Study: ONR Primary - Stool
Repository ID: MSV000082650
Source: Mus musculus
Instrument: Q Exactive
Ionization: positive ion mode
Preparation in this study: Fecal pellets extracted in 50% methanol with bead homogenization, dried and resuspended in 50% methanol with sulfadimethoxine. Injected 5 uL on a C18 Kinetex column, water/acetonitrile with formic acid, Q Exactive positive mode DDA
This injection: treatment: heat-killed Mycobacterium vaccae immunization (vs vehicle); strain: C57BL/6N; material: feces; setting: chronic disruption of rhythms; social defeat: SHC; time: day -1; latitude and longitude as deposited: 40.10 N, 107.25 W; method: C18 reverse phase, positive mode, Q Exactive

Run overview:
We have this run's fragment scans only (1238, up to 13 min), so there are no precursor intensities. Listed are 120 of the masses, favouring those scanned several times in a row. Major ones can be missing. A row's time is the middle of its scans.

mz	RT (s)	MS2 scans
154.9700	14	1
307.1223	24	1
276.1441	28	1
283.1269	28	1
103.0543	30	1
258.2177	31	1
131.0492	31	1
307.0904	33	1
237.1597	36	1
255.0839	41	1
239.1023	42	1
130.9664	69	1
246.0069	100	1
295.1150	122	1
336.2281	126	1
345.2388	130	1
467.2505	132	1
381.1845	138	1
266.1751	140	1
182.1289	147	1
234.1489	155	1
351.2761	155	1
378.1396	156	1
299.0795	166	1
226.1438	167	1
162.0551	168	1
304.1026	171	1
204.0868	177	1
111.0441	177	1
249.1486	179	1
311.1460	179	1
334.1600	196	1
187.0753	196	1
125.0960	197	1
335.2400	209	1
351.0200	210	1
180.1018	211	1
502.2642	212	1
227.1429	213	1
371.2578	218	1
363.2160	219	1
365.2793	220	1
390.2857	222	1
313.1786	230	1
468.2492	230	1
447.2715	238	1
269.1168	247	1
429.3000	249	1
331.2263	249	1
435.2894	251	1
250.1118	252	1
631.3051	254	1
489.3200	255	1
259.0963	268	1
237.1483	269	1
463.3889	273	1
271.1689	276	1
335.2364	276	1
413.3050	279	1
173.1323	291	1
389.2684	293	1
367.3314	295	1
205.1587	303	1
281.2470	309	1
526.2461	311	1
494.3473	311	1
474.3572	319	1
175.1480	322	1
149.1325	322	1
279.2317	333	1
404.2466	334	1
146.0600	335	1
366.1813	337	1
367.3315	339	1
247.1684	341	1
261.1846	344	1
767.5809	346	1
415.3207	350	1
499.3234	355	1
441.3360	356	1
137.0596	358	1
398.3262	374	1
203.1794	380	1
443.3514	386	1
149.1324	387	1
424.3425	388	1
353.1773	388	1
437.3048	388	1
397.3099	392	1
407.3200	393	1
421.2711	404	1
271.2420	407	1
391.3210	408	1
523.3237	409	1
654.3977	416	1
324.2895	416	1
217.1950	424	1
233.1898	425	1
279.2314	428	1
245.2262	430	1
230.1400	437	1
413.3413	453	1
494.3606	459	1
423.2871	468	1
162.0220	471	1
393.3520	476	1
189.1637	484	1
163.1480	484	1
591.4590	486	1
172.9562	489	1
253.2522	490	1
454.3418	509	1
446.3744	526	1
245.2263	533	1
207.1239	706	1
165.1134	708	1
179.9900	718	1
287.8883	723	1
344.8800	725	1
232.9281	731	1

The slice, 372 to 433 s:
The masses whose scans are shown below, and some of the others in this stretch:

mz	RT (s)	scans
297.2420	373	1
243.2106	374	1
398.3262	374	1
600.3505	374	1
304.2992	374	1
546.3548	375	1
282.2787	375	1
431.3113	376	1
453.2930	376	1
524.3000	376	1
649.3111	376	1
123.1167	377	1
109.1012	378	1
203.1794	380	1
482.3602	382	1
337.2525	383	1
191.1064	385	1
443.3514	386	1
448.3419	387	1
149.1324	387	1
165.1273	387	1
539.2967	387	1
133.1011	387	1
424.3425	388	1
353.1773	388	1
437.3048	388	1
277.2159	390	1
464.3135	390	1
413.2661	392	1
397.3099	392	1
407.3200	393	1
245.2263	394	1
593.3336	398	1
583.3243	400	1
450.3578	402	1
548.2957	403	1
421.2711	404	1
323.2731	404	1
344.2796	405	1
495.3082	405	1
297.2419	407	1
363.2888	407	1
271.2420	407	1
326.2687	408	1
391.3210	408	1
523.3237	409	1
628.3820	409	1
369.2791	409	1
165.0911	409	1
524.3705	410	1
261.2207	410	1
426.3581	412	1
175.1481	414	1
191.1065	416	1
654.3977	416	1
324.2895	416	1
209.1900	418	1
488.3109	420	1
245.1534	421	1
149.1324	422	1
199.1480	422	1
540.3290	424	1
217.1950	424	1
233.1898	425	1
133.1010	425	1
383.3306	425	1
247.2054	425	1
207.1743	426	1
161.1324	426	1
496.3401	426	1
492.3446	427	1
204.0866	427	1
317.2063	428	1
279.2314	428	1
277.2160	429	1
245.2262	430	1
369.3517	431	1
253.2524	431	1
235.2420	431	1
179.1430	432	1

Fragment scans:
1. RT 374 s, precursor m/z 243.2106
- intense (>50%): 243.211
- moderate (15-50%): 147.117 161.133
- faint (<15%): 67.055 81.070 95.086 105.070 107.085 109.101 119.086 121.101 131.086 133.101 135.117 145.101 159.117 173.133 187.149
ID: Composition C18H27+; not identified further. Confidence 1.00.
Assigned peaks:
  67.055 C5H7+
  81.070 C6H9+
  95.086 C7H11+
  105.070 C8H9+
  107.085 C8H11+
  109.101 C8H13+
  119.086 C9H11+
  121.101 C9H13+
  131.086 C10H11+
  133.101 C10H13+
  135.117 C10H15+
  145.101 C11H13+ (C7H14 lost)
  147.117 C11H15+ (C7H12 lost)
  159.117 C12H15+ (C6H12 lost)
  161.133 C12H17+ (C6H10 lost)
  173.133 C13H17+ (C5H10 lost)
  187.149 C14H19+ (C4H8 lost)
  243.211 C18H27+ precursor

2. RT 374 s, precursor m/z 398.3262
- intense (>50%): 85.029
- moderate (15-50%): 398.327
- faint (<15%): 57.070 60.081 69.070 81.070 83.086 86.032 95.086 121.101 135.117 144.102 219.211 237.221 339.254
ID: Composition C23H44NO4+; not identified further. Confidence 1.00. Class: Fatty Acyls.
Assigned peaks:
  60.081 C3H10N+
  85.029 C4H5O2+
  398.327 C23H44NO4+ precursor

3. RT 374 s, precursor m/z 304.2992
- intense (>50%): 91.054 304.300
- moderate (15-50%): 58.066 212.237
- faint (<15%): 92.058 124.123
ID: [M]+ of C21H38N: Benzododecinium, CCCCCCCCCCCC[N+](C)(C)Cc1ccccc1, or an isomer much like it. Confidence 0.97. Class: Benzene and substituted derivatives.
Assigned peaks:
  58.066 C3H8N+
  91.054 C7H7+
  212.237 C14H30N+ (C7H8 lost)
  304.300 C21H38N+ precursor

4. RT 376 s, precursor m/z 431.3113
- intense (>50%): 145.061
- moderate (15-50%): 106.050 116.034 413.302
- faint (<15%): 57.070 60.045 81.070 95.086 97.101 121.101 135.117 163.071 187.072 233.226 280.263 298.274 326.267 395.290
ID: C22H43N2O6+; most likely C22H42N2O6 as [M+H]+. No structure assigned. Confidence 0.99. Class: Carboxylic acids and derivatives.
Assigned peaks:
  60.045 C2H6NO+
  106.050 C3H8NO3+
  116.034 C4H6NO3+
  145.061 C5H9N2O3+
  163.071 C5H11N2O4+
  280.263 C18H34NO+
  298.274 C18H36NO2+
  395.290 C22H39N2O4+ (2 H2O lost)
  413.302 C22H41N2O5+ (H2O lost)

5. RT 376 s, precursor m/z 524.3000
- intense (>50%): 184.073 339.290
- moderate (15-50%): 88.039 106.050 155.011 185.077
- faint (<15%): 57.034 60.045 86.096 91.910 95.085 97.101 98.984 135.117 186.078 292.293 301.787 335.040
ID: Probably LPS 18:1, C24H46NO9P, as [M+H]+. Confidence 0.90.
Assigned peaks:
  57.034 C3H5O+
  60.045 C2H6NO+
  86.096 C5H12N+
  88.039 C3H6NO2+
  97.101 C7H13+
  98.984 H4O4P+
  106.050 C3H8NO3+
  135.117 C10H15+
  155.011 C3H8O5P+
  184.073 C5H15NO4P+
  339.290 C21H39O3+

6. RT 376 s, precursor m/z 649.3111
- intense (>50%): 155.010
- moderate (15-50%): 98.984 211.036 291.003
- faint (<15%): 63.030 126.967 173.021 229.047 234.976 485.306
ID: Tentative composition C27H55O13P2+. Confidence 0.61. Class: Glycerophospholipids.
Assigned peaks:
  98.984 H4O4P+
  155.010 C3H8O5P+
  173.021 C3H10O6P+
  211.036 C6H12O6P+
  229.047 C6H14O7P+
  234.976 C3H9O8P2+
  291.003 C6H13O9P2+

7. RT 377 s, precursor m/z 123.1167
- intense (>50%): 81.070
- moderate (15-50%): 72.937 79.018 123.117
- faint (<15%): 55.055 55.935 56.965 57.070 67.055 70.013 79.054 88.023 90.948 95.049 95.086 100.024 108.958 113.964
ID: Composition C9H15+; not identified further. Confidence 1.00.
Assigned peaks:
  57.070 C4H9+ (C5H6 lost)
  67.055 C5H7+ (C4H8 lost)
  79.054 C6H7+ (C3H8 lost)
  81.070 C6H9+ (C3H6 lost)
  95.086 C7H11+ (C2H4 lost)
  123.117 C9H15+ precursor

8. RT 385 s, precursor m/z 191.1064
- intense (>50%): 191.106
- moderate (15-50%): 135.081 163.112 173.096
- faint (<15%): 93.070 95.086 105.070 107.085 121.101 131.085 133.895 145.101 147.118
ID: Composition C12H15O2+; not identified further. Confidence 1.00.
Assigned peaks:
  93.070 C7H9+ (C5H6O2 lost)
  95.086 C7H11+ (C5H4O2 lost)
  105.070 C8H9+ (C4H6O2 lost)
  107.085 C8H11+ (C4H4O2 lost)
  121.101 C9H13+ (C3H2O2 lost)
  131.085 C10H11+ (C2H4O2 lost)
  135.081 C9H11O+ (C3H4O lost)
  145.101 C11H13+ (CH2O2 lost)
  147.118 C11H15+ (CO2 lost)
  163.112 C11H15O+ (CO lost)
  173.096 C12H13O+ (H2O lost)
  191.106 C12H15O2+ precursor

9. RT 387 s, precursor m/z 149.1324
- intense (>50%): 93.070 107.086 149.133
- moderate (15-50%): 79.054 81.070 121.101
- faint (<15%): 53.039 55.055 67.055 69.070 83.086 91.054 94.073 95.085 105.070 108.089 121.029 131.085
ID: Composition C11H17+; not identified further. Confidence 1.00.
Assigned peaks:
  55.055 C4H7+ (C7H10 lost)
  67.055 C5H7+ (C6H10 lost)
  69.070 C5H9+ (C6H8 lost)
  79.054 C6H7+ (C5H10 lost)
  81.070 C6H9+ (C5H8 lost)
  91.054 C7H7+ (C4H10 lost)
  93.070 C7H9+ (C4H8 lost)
  95.085 C7H11+ (C4H6 lost)
  105.070 C8H9+ (C3H8 lost)
  107.086 C8H11+ (C3H6 lost)
  121.101 C9H13+ (C2H4 lost)
  149.133 C11H17+ precursor

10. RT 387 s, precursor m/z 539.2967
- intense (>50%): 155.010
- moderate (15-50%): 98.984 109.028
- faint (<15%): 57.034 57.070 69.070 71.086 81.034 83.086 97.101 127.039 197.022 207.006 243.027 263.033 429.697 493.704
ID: Ranked ion formulas (unconfirmed): C25H48O10P+ 0.50; C30H44NaO7+ 0.09. Top candidate: [M+H]+ of C25H47O10P. If C25H48O10P+: assigned ions: 243.027 C6H12O8P+, 207.006 C6H8O6P+, 197.022 C5H10O6P+, 155.010 C3H8O5P+, 127.039 C6H7O3+, 109.028 C6H5O2+, 98.984 H4O4P+, 97.101 C7H13+, 83.086 C6H11+, 81.034 C5H5O+, 71.086 C5H11+, 69.070 C5H9+, 57.070 C4H9+, 57.034 C3H5O+. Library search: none.

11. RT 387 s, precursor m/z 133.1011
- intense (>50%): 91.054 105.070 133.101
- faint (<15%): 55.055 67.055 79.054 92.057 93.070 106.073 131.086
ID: Composition C10H13+; not identified further. Confidence 1.00.
Assigned peaks:
  91.054 C7H7+ (C3H6 lost)
  105.070 C8H9+ (C2H4 lost)
  133.101 C10H13+ precursor

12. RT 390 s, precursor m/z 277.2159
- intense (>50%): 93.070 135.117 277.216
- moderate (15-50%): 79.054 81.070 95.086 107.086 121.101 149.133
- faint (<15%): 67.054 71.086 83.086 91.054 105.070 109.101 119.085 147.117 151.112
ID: Composition C18H29O2+; not identified further. Confidence 1.00.
Assigned peaks:
  67.054 C5H7+
  71.086 C5H11+
  79.054 C6H7+
  81.070 C6H9+
  83.086 C6H11+
  91.054 C7H7+
  93.070 C7H9+
  95.086 C7H11+
  105.070 C8H9+
  107.086 C8H11+
  109.101 C8H13+
  119.085 C9H11+
  121.101 C9H13+
  135.117 C10H15+
  147.117 C11H15+
  149.133 C11H17+
  151.112 C10H15O+
  277.216 C18H29O2+ precursor

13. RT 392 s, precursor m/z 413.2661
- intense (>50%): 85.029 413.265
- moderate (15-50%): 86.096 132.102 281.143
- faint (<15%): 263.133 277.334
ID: By mass alone: 132.102 C6H14NO2+, 86.096 C5H12N+, 85.029 C4H5O2+. Commonly read as 86.096 (leucine or isoleucine immonium), though other structures fit. Formula: undetermined. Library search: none.

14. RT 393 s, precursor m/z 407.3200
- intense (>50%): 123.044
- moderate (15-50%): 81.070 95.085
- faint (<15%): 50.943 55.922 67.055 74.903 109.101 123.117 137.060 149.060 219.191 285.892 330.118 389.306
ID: By mass alone: 123.117 C9H15+, 123.044 C7H7O2+, 109.101 C8H13+, 95.085 C7H11+, 81.070 C6H9+, 67.055 C5H7+. Formula: undetermined. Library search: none.

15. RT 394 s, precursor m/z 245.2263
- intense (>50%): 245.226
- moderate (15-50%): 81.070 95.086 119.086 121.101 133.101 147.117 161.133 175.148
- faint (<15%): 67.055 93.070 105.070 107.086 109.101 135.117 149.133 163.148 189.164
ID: Composition C18H29+; not identified further. Confidence 1.00.
Assigned peaks:
  67.055 C5H7+
  81.070 C6H9+
  93.070 C7H9+
  95.086 C7H11+
  105.070 C8H9+
  107.086 C8H11+
  109.101 C8H13+
  119.086 C9H11+
  121.101 C9H13+
  133.101 C10H13+
  135.117 C10H15+
  147.117 C11H15+ (C7H14 lost)
  149.133 C11H17+ (C7H12 lost)
  161.133 C12H17+ (C6H12 lost)
  163.148 C12H19+ (C6H10 lost)
  175.148 C13H19+ (C5H10 lost)
  189.164 C14H21+ (C4H8 lost)
  245.226 C18H29+ precursor

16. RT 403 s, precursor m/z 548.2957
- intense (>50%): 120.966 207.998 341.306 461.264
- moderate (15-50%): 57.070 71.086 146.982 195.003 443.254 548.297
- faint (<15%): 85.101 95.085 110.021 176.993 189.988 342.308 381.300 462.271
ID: A weak lead: LPS 18:0, C24H48NO9P, [M+Na]+. Confidence 0.66.
Assigned peaks:
  57.070 C4H9+
  71.086 C5H11+
  85.101 C6H13+
  95.085 C7H11+
  110.021 C3H5NNaO2+
  146.982 C2H5NaO4P+
  176.993 C3H7NaO5P+
  189.988 C3H6NNaO5P+
  195.003 C3H9NaO6P+
  207.998 C3H8NNaO6P+
  341.306 C21H41O3+
  381.300 C23H41O4+
  461.264 C21H43NaO7P+ (C3H5NO2 lost)
  548.297 C24H48NNaO9P+ precursor

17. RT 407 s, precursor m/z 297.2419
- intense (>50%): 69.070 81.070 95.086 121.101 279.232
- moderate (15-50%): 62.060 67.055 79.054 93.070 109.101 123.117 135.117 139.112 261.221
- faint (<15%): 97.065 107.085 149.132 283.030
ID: A weak lead: FA 18:2;O, C18H32O3, [M+H]+. A better scan would help confirm this. Confidence 0.51.
Assigned peaks:
  67.055 C5H7+
  69.070 C5H9+
  79.054 C6H7+
  81.070 C6H9+
  93.070 C7H9+
  95.086 C7H11+
  97.065 C6H9O+
  107.085 C8H11+
  109.101 C8H13+
  121.101 C9H13+
  123.117 C9H15+
  135.117 C10H15+
  139.112 C9H15O+
  149.132 C11H17+
  261.221 C18H29O+ (2 H2O lost)
  279.232 C18H31O2+ (H2O lost)

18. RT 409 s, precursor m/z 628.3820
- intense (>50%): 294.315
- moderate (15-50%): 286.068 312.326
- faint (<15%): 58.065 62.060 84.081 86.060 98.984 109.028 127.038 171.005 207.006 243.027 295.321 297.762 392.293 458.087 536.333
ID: By mass alone: 84.081 C5H10N+, 62.060 C2H8NO+. Ranked ion formulas (unconfirmed): C34H55NNaO8+ 0.18. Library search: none.

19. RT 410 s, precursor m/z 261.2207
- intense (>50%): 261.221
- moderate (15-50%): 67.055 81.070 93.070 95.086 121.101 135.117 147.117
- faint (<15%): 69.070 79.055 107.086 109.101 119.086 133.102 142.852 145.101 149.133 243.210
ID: Elutes with scan 17, and the two masses fit one molecule, C18H32O3, as [M+H]+ there and [M+H-2H2O]+ here. So this ion is probably C18H29O+.
Assigned peaks:
  67.055 C5H7+
  69.070 C5H9+
  79.055 C6H7+
  81.070 C6H9+
  93.070 C7H9+
  95.086 C7H11+
  107.086 C8H11+
  109.101 C8H13+
  119.086 C9H11+
  121.101 C9H13+
  133.102 C10H13+
  135.117 C10H15+
  145.101 C11H13+
  147.117 C11H15+
  149.133 C11H17+
  243.210 C18H27+ (H2O lost)
  261.221 C18H29O+ precursor

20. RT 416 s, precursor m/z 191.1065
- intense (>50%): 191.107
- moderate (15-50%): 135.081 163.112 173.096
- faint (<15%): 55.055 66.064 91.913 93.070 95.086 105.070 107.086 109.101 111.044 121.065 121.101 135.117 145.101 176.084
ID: Composition C12H15O2+; not identified further. May be an in-source fragment. Confidence 1.00.
Assigned peaks:
  55.055 C4H7+
  93.070 C7H9+ (C5H6O2 lost)
  95.086 C7H11+ (C5H4O2 lost)
  105.070 C8H9+ (C4H6O2 lost)
  107.086 C8H11+ (C4H4O2 lost)
  109.101 C8H13+ (C4H2O2 lost)
  111.044 C6H7O2+ (C6H8 lost)
  121.065 C8H9O+ (C4H6O lost)
  121.101 C9H13+ (C3H2O2 lost)
  135.081 C9H11O+ (C3H4O lost)
  135.117 C10H15+ (C2O2 lost)
  145.101 C11H13+ (CH2O2 lost)
  163.112 C11H15O+ (CO lost)
  173.096 C12H13O+ (H2O lost)
  176.084 C11H12O2+•
  191.107 C12H15O2+ precursor

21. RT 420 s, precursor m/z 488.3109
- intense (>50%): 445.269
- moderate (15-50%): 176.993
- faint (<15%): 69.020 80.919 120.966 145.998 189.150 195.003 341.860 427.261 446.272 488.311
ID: Probably LPE O-18:1, C23H48NO6P, as [M+Na]+. Confidence 0.72.
Assigned peaks:
  145.998 C2H6NNaO3P+
  176.993 C3H7NaO5P+
  445.269 C21H43NaO6P+ (C2H5N lost)
  488.311 C23H48NNaO6P+ precursor

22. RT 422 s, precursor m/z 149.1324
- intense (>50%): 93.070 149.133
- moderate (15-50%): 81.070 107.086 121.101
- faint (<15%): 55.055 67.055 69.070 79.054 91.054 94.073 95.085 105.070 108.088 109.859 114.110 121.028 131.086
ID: Composition C11H17+; not identified further. Confidence 1.00.
Assigned peaks:
  55.055 C4H7+ (C7H10 lost)
  69.070 C5H9+ (C6H8 lost)
  79.054 C6H7+ (C5H10 lost)
  81.070 C6H9+ (C5H8 lost)
  91.054 C7H7+ (C4H10 lost)
  93.070 C7H9+ (C4H8 lost)
  105.070 C8H9+ (C3H8 lost)
  107.086 C8H11+ (C3H6 lost)
  121.101 C9H13+ (C2H4 lost)
  149.133 C11H17+ precursor

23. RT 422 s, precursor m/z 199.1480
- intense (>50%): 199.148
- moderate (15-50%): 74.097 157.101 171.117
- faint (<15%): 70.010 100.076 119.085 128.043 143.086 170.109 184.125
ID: Composition C15H19+; not identified further. Confidence 1.00.
Assigned peaks:
  119.085 C9H11+ (C6H8 lost)
  143.086 C11H11+ (C4H8 lost)
  157.101 C12H13+ (C3H6 lost)
  171.117 C13H15+ (C2H4 lost)
  199.148 C15H19+ precursor

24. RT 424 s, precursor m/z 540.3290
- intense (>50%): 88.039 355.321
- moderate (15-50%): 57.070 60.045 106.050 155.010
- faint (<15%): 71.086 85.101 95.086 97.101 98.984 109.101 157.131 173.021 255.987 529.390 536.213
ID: A weak lead: LPS 19:0, C25H50NO9P, [M+H]+. Confidence 0.66.
Assigned peaks:
  57.070 C4H9+
  60.045 C2H6NO+
  71.086 C5H11+
  85.101 C6H13+
  88.039 C3H6NO2+
  95.086 C7H11+
  97.101 C7H13+
  98.984 H4O4P+
  106.050 C3H8NO3+
  109.101 C8H13+
  155.010 C3H8O5P+
  173.021 C3H10O6P+
  355.321 C22H43O3+

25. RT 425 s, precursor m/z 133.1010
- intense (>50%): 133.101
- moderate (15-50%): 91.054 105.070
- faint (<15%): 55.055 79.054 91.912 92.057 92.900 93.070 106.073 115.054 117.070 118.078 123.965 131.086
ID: Composition C10H13+; not identified further. Confidence 1.00.
Assigned peaks:
  91.054 C7H7+ (C3H6 lost)
  93.070 C7H9+ (C3H4 lost)
  105.070 C8H9+ (C2H4 lost)
  133.101 C10H13+ precursor

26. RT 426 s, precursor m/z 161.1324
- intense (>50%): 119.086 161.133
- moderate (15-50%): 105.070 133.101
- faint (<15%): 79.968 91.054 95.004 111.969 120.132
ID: Composition C12H17+; not identified further. Confidence 1.00.
Assigned peaks:
  105.070 C8H9+ (C4H8 lost)
  119.086 C9H11+ (C3H6 lost)
  133.101 C10H13+ (C2H4 lost)
  161.133 C12H17+ precursor

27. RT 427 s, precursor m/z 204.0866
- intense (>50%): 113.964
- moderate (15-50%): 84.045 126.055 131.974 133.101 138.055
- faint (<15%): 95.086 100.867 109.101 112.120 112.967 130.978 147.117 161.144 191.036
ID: Composition C8H14NO5+; not identified further. Much of the strong signal is not assigned to this ion.

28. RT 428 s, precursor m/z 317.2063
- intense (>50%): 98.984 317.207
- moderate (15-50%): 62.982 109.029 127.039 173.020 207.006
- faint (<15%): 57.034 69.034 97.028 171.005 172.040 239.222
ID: By mass alone: 127.039 C6H7O3+, 109.029 C6H5O2+, 97.028 C5H5O2+. Formula: undetermined. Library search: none.

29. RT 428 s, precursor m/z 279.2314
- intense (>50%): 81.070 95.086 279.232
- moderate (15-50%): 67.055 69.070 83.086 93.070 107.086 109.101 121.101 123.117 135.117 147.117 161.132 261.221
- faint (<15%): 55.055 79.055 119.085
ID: Composition C18H31O2+; not identified further. Confidence 1.00. Class: Fatty Acyls.
Assigned peaks:
  55.055 C4H7+
  67.055 C5H7+
  69.070 C5H9+
  79.055 C6H7+
  81.070 C6H9+
  83.086 C6H11+
  93.070 C7H9+
  95.086 C7H11+
  107.086 C8H11+
  109.101 C8H13+
  119.085 C9H11+
  121.101 C9H13+
  123.117 C9H15+
  135.117 C10H15+
  147.117 C11H15+
  161.132 C12H17+
  261.221 C18H29O+ (H2O lost)
  279.232 C18H31O2+ precursor

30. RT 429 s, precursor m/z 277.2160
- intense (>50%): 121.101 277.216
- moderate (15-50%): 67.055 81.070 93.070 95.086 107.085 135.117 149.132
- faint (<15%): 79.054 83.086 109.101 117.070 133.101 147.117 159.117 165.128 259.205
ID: Composition C18H29O2+; not identified further. Confidence 1.00. Class: Fatty Acyls.
Assigned peaks:
  67.055 C5H7+
  79.054 C6H7+
  81.070 C6H9+
  83.086 C6H11+
  93.070 C7H9+
  95.086 C7H11+
  107.085 C8H11+
  109.101 C8H13+
  117.070 C9H9+
  121.101 C9H13+
  133.101 C10H13+
  135.117 C10H15+
  147.117 C11H15+
  149.132 C11H17+
  159.117 C12H15+
  165.128 C11H17O+
  259.205 C18H27O+ (H2O lost)
  277.216 C18H29O2+ precursor

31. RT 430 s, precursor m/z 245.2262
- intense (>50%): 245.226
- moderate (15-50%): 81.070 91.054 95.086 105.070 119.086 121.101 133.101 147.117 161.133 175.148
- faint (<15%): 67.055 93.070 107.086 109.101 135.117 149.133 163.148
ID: Composition C18H29+; not identified further. Confidence 1.00.
Assigned peaks:
  67.055 C5H7+
  81.070 C6H9+
  91.054 C7H7+
  93.070 C7H9+
  95.086 C7H11+
  105.070 C8H9+
  107.086 C8H11+
  109.101 C8H13+
  119.086 C9H11+
  121.101 C9H13+
  133.101 C10H13+
  135.117 C10H15+
  147.117 C11H15+ (C7H14 lost)
  149.133 C11H17+ (C7H12 lost)
  161.133 C12H17+ (C6H12 lost)
  163.148 C12H19+ (C6H10 lost)
  175.148 C13H19+ (C5H10 lost)
  245.226 C18H29+ precursor

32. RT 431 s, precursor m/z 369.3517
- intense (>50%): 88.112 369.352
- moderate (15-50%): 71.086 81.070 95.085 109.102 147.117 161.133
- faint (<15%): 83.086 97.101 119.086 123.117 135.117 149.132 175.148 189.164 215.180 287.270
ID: Tentative composition C27H45+. Confidence 0.78. Class: Steroids and steroid derivatives.
Assigned peaks:
  71.086 C5H11+
  81.070 C6H9+
  83.086 C6H11+
  95.085 C7H11+
  97.101 C7H13+
  109.102 C8H13+
  119.086 C9H11+
  123.117 C9H15+
  135.117 C10H15+
  147.117 C11H15+
  149.132 C11H17+
  161.133 C12H17+
  175.148 C13H19+
  189.164 C14H21+
  215.180 C16H23+
  369.352 C27H45+ precursor

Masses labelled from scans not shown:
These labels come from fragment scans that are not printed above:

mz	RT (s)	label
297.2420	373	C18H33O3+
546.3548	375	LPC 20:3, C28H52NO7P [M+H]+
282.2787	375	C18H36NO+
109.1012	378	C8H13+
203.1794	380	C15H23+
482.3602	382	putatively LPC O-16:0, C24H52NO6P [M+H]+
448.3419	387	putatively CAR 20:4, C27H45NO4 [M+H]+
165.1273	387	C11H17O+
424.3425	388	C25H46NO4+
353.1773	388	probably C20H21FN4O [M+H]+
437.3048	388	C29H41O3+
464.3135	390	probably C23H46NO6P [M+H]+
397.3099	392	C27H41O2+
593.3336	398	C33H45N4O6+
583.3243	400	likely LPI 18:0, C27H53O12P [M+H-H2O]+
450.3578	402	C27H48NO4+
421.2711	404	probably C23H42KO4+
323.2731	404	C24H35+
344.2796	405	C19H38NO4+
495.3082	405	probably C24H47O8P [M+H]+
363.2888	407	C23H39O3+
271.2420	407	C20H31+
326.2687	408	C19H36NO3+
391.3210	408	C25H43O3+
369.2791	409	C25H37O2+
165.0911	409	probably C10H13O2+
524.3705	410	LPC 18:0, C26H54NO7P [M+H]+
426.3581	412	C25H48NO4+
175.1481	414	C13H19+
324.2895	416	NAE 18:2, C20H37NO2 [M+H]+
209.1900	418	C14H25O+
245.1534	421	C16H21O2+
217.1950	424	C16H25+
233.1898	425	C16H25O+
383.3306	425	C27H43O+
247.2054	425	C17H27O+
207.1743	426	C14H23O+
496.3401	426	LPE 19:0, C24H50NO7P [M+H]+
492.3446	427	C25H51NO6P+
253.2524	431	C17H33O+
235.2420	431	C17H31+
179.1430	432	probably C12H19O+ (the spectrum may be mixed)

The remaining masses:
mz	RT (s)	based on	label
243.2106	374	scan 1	C18H27+
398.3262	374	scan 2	C23H44NO4+
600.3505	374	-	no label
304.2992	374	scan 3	Benzododecinium or an isomer, C21H38N [M]+, usually a lab contaminant
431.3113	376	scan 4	probably C22H42N2O6 [M+H]+
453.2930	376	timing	probably [M+Na]+ of the molecule that gives 431.3113 (C22H42N2O6)
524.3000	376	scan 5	likely LPS 18:1, C24H46NO9P [M+H]+
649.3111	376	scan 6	tentatively C27H55O13P2+
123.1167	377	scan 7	C9H15+
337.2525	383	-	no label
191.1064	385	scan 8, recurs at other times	C12H15O2+ (perhaps background, or a peak's tail)
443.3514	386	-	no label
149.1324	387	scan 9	C11H17+
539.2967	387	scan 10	no label
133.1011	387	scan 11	C10H13+
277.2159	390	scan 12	C18H29O2+
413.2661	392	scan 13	no label
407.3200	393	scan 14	no label
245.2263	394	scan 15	C18H29+
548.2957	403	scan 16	tentatively LPS 18:0, C24H48NO9P [M+Na]+
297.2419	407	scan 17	tentatively FA 18:2;O, C18H32O3 [M+H]+
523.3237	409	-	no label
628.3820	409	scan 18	no label
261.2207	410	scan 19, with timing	probably [M+H-2H2O]+ of the molecule that gives 297.2419 (tentatively FA 18:2;O)
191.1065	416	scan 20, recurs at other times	C12H15O2+ (perhaps background, or a peak's tail)
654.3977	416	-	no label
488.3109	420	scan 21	likely LPE O-18:1, C23H48NO6P [M+Na]+
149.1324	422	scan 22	C11H17+
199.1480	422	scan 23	C15H19+
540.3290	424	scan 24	tentatively LPS 19:0, C25H50NO9P [M+H]+
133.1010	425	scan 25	C10H13+
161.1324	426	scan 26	C12H17+
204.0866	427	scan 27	probably C8H14NO5+ (the spectrum may be mixed)
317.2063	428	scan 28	no label
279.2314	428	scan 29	C18H31O2+
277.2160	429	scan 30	C18H29O2+
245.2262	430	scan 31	C18H29+
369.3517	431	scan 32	tentatively C27H45+

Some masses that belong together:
- At 376 s, 2 masses probably come from one molecule, C22H42N2O6: 431.3113 [M+H]+ and 453.2930 [M+Na]+.
- At 407 s, 2 masses probably come from one molecule, tentatively FA 18:2;O (C18H32O3): 297.2419 [M+H]+ and 261.2207 [M+H-2H2O]+.